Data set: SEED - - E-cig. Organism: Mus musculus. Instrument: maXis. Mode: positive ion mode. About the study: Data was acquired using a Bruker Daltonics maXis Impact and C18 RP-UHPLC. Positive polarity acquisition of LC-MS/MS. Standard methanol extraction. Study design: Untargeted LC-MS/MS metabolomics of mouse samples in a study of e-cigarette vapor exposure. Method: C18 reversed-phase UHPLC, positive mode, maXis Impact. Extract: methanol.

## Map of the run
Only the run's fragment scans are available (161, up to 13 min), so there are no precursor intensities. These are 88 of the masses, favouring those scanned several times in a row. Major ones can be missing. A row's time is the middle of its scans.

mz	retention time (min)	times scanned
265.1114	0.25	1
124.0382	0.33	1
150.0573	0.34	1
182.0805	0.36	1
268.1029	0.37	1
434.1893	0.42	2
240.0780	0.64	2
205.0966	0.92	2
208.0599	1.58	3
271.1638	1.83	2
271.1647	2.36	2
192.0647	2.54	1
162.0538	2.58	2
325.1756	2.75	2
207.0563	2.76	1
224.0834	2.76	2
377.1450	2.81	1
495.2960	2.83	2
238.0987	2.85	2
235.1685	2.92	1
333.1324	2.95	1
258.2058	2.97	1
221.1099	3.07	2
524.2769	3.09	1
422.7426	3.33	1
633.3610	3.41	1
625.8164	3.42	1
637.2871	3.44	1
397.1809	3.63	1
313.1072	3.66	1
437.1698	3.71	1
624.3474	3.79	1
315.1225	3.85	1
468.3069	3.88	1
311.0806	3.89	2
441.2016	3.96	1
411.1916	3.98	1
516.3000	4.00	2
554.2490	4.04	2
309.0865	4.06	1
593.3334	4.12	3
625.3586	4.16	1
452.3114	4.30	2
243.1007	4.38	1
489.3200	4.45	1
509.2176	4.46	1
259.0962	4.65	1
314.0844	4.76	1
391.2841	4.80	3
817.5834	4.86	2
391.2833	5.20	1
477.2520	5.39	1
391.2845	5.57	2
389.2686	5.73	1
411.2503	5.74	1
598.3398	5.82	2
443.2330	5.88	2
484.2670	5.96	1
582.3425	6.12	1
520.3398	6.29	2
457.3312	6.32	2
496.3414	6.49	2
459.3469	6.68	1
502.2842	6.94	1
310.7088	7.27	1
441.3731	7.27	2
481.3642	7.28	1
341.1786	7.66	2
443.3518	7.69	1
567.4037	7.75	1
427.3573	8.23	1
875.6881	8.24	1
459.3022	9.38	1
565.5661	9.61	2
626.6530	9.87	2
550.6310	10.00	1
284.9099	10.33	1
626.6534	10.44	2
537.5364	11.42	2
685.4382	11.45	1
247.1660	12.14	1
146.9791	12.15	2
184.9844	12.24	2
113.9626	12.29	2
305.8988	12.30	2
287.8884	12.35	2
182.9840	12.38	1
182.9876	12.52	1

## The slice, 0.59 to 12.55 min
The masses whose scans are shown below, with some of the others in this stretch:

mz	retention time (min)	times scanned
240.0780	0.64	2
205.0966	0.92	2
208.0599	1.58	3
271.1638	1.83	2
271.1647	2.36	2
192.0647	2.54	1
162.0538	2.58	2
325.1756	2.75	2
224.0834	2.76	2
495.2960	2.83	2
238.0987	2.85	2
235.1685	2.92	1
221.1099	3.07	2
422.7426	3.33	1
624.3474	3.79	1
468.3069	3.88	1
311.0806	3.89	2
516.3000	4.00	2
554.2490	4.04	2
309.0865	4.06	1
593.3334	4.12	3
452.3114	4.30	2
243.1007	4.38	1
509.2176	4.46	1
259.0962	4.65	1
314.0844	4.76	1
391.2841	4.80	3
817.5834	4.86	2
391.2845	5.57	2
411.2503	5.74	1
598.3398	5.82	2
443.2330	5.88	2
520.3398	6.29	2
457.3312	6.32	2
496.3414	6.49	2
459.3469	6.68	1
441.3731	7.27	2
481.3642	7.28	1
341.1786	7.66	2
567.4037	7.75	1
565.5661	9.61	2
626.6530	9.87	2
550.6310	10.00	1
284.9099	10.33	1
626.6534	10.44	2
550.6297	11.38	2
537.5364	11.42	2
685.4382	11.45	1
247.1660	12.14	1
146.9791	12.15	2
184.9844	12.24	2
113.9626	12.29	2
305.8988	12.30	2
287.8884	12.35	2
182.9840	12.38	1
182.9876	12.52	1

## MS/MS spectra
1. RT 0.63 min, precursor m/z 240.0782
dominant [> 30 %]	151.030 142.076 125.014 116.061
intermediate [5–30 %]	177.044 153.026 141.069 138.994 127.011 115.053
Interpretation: The ion is C12H15ClNO2+. Estimated probability 0.99. Likely class: Benzene and substituted derivatives.
Peak assignments: 115.053: C9H7+; 116.061: C9H8+•; 125.014: C7H6Cl+; 138.994: C7H4ClO+; 141.069: C11H9+; 142.076: C11H10+•; 151.030: C9H8Cl+ loss of C3H7NO2

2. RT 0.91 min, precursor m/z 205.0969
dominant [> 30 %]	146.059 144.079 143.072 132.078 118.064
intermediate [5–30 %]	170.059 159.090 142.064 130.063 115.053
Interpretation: C11H12N2O2, seen as [M+H]+. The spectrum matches Tryptophan, NC(Cc1c[nH]c2ccccc12)C(=O)O (MSI level 2).
Peak assignments: 115.053: C9H7+ loss of C2H6N2O2; 118.064: C8H8N+ (*c1c[nH]c2ccccc12); 142.064: C10H8N+ loss of CH5NO2; 143.072: C10H9N+•; 144.079: C10H10N+ loss of CH3NO2; 146.059: C9H8NO+ loss of C2H5NO; 159.090: C10H11N2+ tryptophan immonium; 170.059: C11H8NO+ loss of H2O + NH3

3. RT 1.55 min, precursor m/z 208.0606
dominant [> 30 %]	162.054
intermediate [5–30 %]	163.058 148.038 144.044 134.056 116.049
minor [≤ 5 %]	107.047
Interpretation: C10H10NO4+; most likely C10H9NO4 as [M+H]+. No structure assigned. Estimated probability 1.00.
Candidates for C10H9NO4 [M+H]+, with the chance of each: 2-(7-hydroxy-2-oxo-1,3-dihydroindol-3-yl)acetic acid, O=C(O)CC1C(=O)Nc2c(O)cccc21: 0.14; 2-(6-hydroxy-2-oxo-1,3-dihydroindol-3-yl)acetic acid, O=C(O)CC1C(=O)Nc2cc(O)ccc21: 0.05; 2-(5-hydroxy-2-oxo-1,3-dihydroindol-3-yl)acetic acid, O=C(O)CC1C(=O)Nc2ccc(O)cc21 (in silico): 0.03; not listed: 0.78
Peak assignments: 116.049: C8H6N+ loss of C2H4O4; 144.044: C9H6NO+ loss of CH2O2 + H2O; 148.038: C8H6NO2+ loss of C2H4O2; 162.054: C9H8NO2+ loss of CH2O2

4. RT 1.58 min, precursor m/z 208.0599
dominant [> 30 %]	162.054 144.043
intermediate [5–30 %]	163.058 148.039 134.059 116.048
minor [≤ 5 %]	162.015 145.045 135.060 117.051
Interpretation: C10H10NO4+; most likely C10H9NO4 as [M+H]+. No structure assigned. Estimated probability 1.00. Likely class: Indoles and derivatives.
Candidates for C10H9NO4 [M+H]+, with the chance of each: 2-(7-hydroxy-2-oxo-1,3-dihydroindol-3-yl)acetic acid, O=C(O)CC1C(=O)Nc2c(O)cccc21: 0.14; 2-(6-hydroxy-2-oxo-1,3-dihydroindol-3-yl)acetic acid, O=C(O)CC1C(=O)Nc2cc(O)ccc21: 0.05; 2-(5-hydroxy-2-oxo-1,3-dihydroindol-3-yl)acetic acid, O=C(O)CC1C(=O)Nc2ccc(O)cc21 (in silico): 0.03; not listed: 0.78
Peak assignments: 116.048: C8H6N+ loss of C2H4O4; 134.059: C8H8NO+ loss of C2H2O3; 144.043: C9H6NO+ loss of CH2O2 + H2O; 148.039: C8H6NO2+ loss of C2H4O2; 162.054: C9H8NO2+ loss of CH2O2

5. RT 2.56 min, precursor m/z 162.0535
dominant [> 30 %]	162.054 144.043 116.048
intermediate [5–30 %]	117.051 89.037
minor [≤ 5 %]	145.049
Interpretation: C9H8NO2+; most likely C9H7NO2 as [M+H]+. No structure assigned. Estimated probability 1.00.
Peak assignments: 89.037: C7H5+ loss of C2H3NO2; 116.048: C8H6N+ loss of CH2O2; 144.043: C9H6NO+ loss of H2O; 162.054: C9H8NO2+ precursor

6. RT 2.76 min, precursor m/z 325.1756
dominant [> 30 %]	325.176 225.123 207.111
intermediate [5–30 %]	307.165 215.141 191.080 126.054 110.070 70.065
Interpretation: Ion C16H25N2O5+; neutral C16H24N2O5, RDBE 6; structure open.
Peak assignments: 70.065: C4H8N+; 126.054: C6H8NO2+; 191.080: C10H11N2O2+; 207.111: C11H15N2O2+; 215.141: C15H19O+; 225.123: C11H17N2O3+; 307.165: C16H23N2O4+ loss of H2O; 325.176: C16H25N2O5+ precursor

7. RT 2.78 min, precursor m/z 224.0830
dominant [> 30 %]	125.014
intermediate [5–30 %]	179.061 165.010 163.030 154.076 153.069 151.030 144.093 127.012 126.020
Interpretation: The ion is C12H15ClNO+. Estimated probability 1.00. Likely class: Benzene and substituted derivatives.
Peak assignments: 125.014: C7H6Cl+ loss of C5H9NO; 151.030: C9H8Cl+ loss of C3H7NO; 154.076: C12H10+•; 163.030: C10H8Cl+ loss of C2H7NO; 179.061: C11H12Cl+ loss of CH3NO

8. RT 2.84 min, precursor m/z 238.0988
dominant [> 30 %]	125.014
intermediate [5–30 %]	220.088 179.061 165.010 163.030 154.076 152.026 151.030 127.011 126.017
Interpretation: The ion is C13H17ClNO+. Estimated probability 1.00.
Peak assignments: 125.014: C7H6Cl+; 151.030: C9H8Cl+ loss of C4H9NO; 152.026: C8H7ClN+ loss of C5H10O; 163.030: C10H8Cl+ loss of C3H9NO; 179.061: C11H12Cl+ loss of C2H5NO; 220.088: C13H15ClN+ loss of H2O

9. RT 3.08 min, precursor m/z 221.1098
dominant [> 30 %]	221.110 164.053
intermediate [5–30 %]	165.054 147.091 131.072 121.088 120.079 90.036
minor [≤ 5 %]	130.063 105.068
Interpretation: C12H16N2S, seen as [M+H]+; assigned to Xylazine, Cc1cccc(C)c1NC1=NCCCS1. Estimated probability 1.00.
Candidates for C12H16N2S [M+H]+, with the chance of each: Xylazine, Cc1cccc(C)c1NC1=NCCCS1: 1.00; not listed: 0.00
Peak assignments: 90.036: C3H8NS+; 105.068: C8H9+ (*c1c(C)cccc1C); 120.079: C8H10N+ (*Nc1c(C)cccc1C); 121.088: C8H11N+•; 130.063: C9H8N+ loss of C3H9NS; 131.072: C9H9N+•; 147.091: C9H11N2+ loss of C3H6S; 164.053: C9H10NS+ loss of C3H7N; 221.110: C12H17N2S+ precursor

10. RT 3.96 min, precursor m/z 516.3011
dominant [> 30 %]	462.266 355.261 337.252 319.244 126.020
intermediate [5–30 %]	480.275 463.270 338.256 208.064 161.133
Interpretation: C26H46NO7S+; most likely C26H45NO7S as [M+H]+. No structure assigned. Estimated probability 0.99.
Peak assignments: 126.020: C2H8NO3S+; 355.261: C24H35O2+; 462.266: C26H40NO4S+ loss of 3 H2O; 480.275: C26H42NO5S+ loss of 2 H2O

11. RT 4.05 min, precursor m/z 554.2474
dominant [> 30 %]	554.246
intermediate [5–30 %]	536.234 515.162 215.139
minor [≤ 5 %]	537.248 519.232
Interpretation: Best formula C28H33F2N7OS as [M+H]+; not identified further.
Peak assignments: 215.139: C8H16FN6+; 519.232: C28H32FN6OS+ loss of H2FN; 536.234: C28H32F2N7S+ loss of H2O; 537.248: C28H33F2N7S+•; 554.246: C28H34F2N7OS+ precursor

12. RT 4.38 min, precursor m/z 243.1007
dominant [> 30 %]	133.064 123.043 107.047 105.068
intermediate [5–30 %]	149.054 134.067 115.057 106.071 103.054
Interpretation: C15H15O3+; most likely C15H14O3 as [M+H]+. No structure assigned. A better scan would help confirm this. Estimated probability 0.80.
Peak assignments: 103.054: C8H7+; 123.043: C7H7O2+; 133.064: C9H9O+

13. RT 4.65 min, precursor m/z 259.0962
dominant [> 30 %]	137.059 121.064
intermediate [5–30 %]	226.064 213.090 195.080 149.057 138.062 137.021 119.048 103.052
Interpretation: Mass differences fit CH2O2 to 213.090. Candidate ion formulas, none certain: C15H15O4+ 0.92. If C15H15O4+: peaks explained: 213.090 C14H13O2+, 195.080 C14H11O+, 137.059 C8H9O2+, 121.064 C8H9O+, 119.048 C8H7O+.

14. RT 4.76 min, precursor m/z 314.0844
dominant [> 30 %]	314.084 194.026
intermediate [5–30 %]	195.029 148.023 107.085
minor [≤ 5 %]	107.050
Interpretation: Low-mass fragments fit 107.085 C8H11+. Candidate ion formulas, none certain: C11H15F3NO6+ 0.18.

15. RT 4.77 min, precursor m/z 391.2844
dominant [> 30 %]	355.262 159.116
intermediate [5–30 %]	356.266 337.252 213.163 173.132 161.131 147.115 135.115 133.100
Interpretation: C24H39O4+; most likely C24H38O4 as [M+H]+. No structure assigned. Estimated probability 0.81.
Candidates, with the chance of each: CC(CCC(=O)O)C1CCC2C3CC(=O)C4CC(O)CCC4(C)C3CCC12C as [M+H]+: 0.16; 3beta,7beta-Dihydroxychol-5-en-24-oic Acid, CC(CCC(=O)O)C1CCC2C3C(O)C=C4CC(O)CCC4(C)C3CCC12C as [M+H]+: 0.06; Muricholic acid, CC(CCC(=O)O)C1CCC2C3C(O)C(O)C4CC(O)CCC4(C)C3CCC12C as [M+H-H2O]+: 0.04; 12alpha-hydroxy-3-oxo-5beta-cholan-24-oate, CC(CCC(=O)O)C1CCC2C3CCC4CC(=O)CCC4(C)C3CC(O)C12C as [M+H]+: 0.04; not listed: 0.70
Peak assignments: 133.100: C10H13+; 135.115: C10H15+; 147.115: C11H15+; 159.116: C12H15+; 161.131: C12H17+; 173.132: C13H17+; 213.163: C16H21+; 337.252: C24H33O+ loss of 3 H2O; 355.262: C24H35O2+ loss of 2 H2O

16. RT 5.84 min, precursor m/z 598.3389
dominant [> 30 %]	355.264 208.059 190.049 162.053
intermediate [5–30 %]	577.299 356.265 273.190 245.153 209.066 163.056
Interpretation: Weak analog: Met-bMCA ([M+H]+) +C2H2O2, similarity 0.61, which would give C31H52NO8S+.

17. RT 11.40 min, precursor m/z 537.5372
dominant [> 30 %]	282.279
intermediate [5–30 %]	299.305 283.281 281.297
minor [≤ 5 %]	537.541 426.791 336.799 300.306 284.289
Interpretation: Tentatively N-[2-(hexadecanoylamino)ethyl]hexadecanamide, CCCCCCCCCCCCCCCC(=O)NCCNC(=O)CCCCCCCCCCCCCCC or a related isomer (C34H68N2O2, [M+H]+). A better scan would help confirm this. Estimated probability 0.53.
Peak assignments: 282.279: C18H36NO+; 299.305: C18H39N2O+

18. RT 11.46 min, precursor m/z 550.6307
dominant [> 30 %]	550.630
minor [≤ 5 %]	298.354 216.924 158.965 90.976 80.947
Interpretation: Reads as inorganic or metal-containing ion. Estimated probability 0.80.

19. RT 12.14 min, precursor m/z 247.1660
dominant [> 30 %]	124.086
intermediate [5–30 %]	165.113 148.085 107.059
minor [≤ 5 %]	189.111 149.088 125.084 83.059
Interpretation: Ion formula probably C12H19N6+. Estimated probability 0.74.
Peak assignments: 107.059: C6H7N2+; 124.086: C6H10N3+; 165.113: C8H13N4+ loss of C4H6N2; 189.111: C10H13N4+ loss of C2H6N2

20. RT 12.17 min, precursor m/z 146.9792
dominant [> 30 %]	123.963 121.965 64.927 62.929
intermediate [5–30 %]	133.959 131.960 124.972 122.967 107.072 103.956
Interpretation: Reads as inorganic or metal-containing ion. Estimated probability 0.80.

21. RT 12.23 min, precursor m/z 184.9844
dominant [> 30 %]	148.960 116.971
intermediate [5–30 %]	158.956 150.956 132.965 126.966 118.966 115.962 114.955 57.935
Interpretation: Reads as inorganic or metal-containing ion. Estimated probability 0.80.

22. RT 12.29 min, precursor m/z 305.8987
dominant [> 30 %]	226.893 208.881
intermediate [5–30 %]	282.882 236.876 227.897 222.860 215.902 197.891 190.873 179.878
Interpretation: Reads as inorganic or metal-containing ion. Estimated probability 0.80.

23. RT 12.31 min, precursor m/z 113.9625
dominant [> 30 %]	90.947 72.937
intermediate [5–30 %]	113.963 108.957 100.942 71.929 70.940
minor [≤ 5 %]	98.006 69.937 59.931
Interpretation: Reads as inorganic or metal-containing ion. Estimated probability 0.80.

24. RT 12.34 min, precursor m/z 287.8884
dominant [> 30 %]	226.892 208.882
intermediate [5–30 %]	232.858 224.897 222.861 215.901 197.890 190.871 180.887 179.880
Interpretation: Reads as inorganic or metal-containing ion. Estimated probability 0.80.

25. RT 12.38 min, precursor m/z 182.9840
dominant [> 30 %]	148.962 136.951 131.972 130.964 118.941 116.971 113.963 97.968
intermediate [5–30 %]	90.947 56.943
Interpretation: Reads as inorganic or metal-containing ion. Estimated probability 0.80.

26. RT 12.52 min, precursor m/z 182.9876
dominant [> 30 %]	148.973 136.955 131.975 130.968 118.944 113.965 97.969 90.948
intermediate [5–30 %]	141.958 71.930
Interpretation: Reads as inorganic or metal-containing ion. Estimated probability 0.80.

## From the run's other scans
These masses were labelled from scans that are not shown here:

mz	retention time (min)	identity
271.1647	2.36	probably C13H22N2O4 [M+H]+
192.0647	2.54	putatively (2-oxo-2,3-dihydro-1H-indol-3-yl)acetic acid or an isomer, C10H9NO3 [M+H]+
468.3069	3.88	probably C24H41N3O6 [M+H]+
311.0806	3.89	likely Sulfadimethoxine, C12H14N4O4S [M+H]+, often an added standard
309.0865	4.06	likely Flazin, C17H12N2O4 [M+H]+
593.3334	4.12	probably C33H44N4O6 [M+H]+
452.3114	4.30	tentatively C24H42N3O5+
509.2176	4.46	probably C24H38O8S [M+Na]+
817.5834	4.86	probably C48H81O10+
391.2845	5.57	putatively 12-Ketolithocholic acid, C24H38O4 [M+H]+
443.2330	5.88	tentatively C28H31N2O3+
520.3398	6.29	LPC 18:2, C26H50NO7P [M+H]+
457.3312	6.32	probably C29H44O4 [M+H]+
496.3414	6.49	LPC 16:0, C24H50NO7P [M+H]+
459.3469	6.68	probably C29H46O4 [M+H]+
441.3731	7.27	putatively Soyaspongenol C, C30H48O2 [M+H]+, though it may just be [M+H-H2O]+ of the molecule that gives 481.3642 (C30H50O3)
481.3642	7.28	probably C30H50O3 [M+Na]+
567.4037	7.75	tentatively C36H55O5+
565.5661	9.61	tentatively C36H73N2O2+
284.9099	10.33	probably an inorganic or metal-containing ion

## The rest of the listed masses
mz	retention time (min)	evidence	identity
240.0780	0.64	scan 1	C12H15ClNO2+
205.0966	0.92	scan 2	putatively Tryptophan, C11H12N2O2 [M+H]+
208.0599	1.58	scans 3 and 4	probably C10H9NO4 [M+H]+
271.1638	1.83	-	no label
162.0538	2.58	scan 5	probably C9H7NO2 [M+H]+
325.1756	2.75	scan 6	C16H25N2O5+
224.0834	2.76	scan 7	C12H15ClNO+
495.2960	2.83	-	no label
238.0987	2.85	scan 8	C13H17ClNO+
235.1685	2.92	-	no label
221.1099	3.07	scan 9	Xylazine, C12H16N2S [M+H]+
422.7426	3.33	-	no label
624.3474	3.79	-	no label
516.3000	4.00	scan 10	probably C26H45NO7S [M+H]+
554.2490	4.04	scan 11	probably C28H33F2N7OS [M+H]+
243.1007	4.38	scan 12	probably C15H14O3 [M+H]+
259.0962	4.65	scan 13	no label
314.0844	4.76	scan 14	no label
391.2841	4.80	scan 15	probably C24H38O4 [M+H]+
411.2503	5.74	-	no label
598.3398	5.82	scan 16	no label
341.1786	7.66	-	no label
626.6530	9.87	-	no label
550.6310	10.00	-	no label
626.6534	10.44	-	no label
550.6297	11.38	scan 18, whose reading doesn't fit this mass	no label
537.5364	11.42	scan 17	tentatively N-[2-(hexadecanoylamino)ethyl]hexadecanamide or an isomer, C34H68N2O2 [M+H]+, usually a lab contaminant
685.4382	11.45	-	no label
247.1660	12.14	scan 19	tentatively C12H19N6+
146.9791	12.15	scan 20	probably an inorganic or metal-containing ion
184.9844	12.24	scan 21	probably an inorganic or metal-containing ion
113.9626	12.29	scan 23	probably an inorganic or metal-containing ion
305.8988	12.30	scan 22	probably an inorganic or metal-containing ion
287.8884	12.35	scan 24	probably an inorganic or metal-containing ion
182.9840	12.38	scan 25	probably an inorganic or metal-containing ion
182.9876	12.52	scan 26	probably an inorganic or metal-containing ion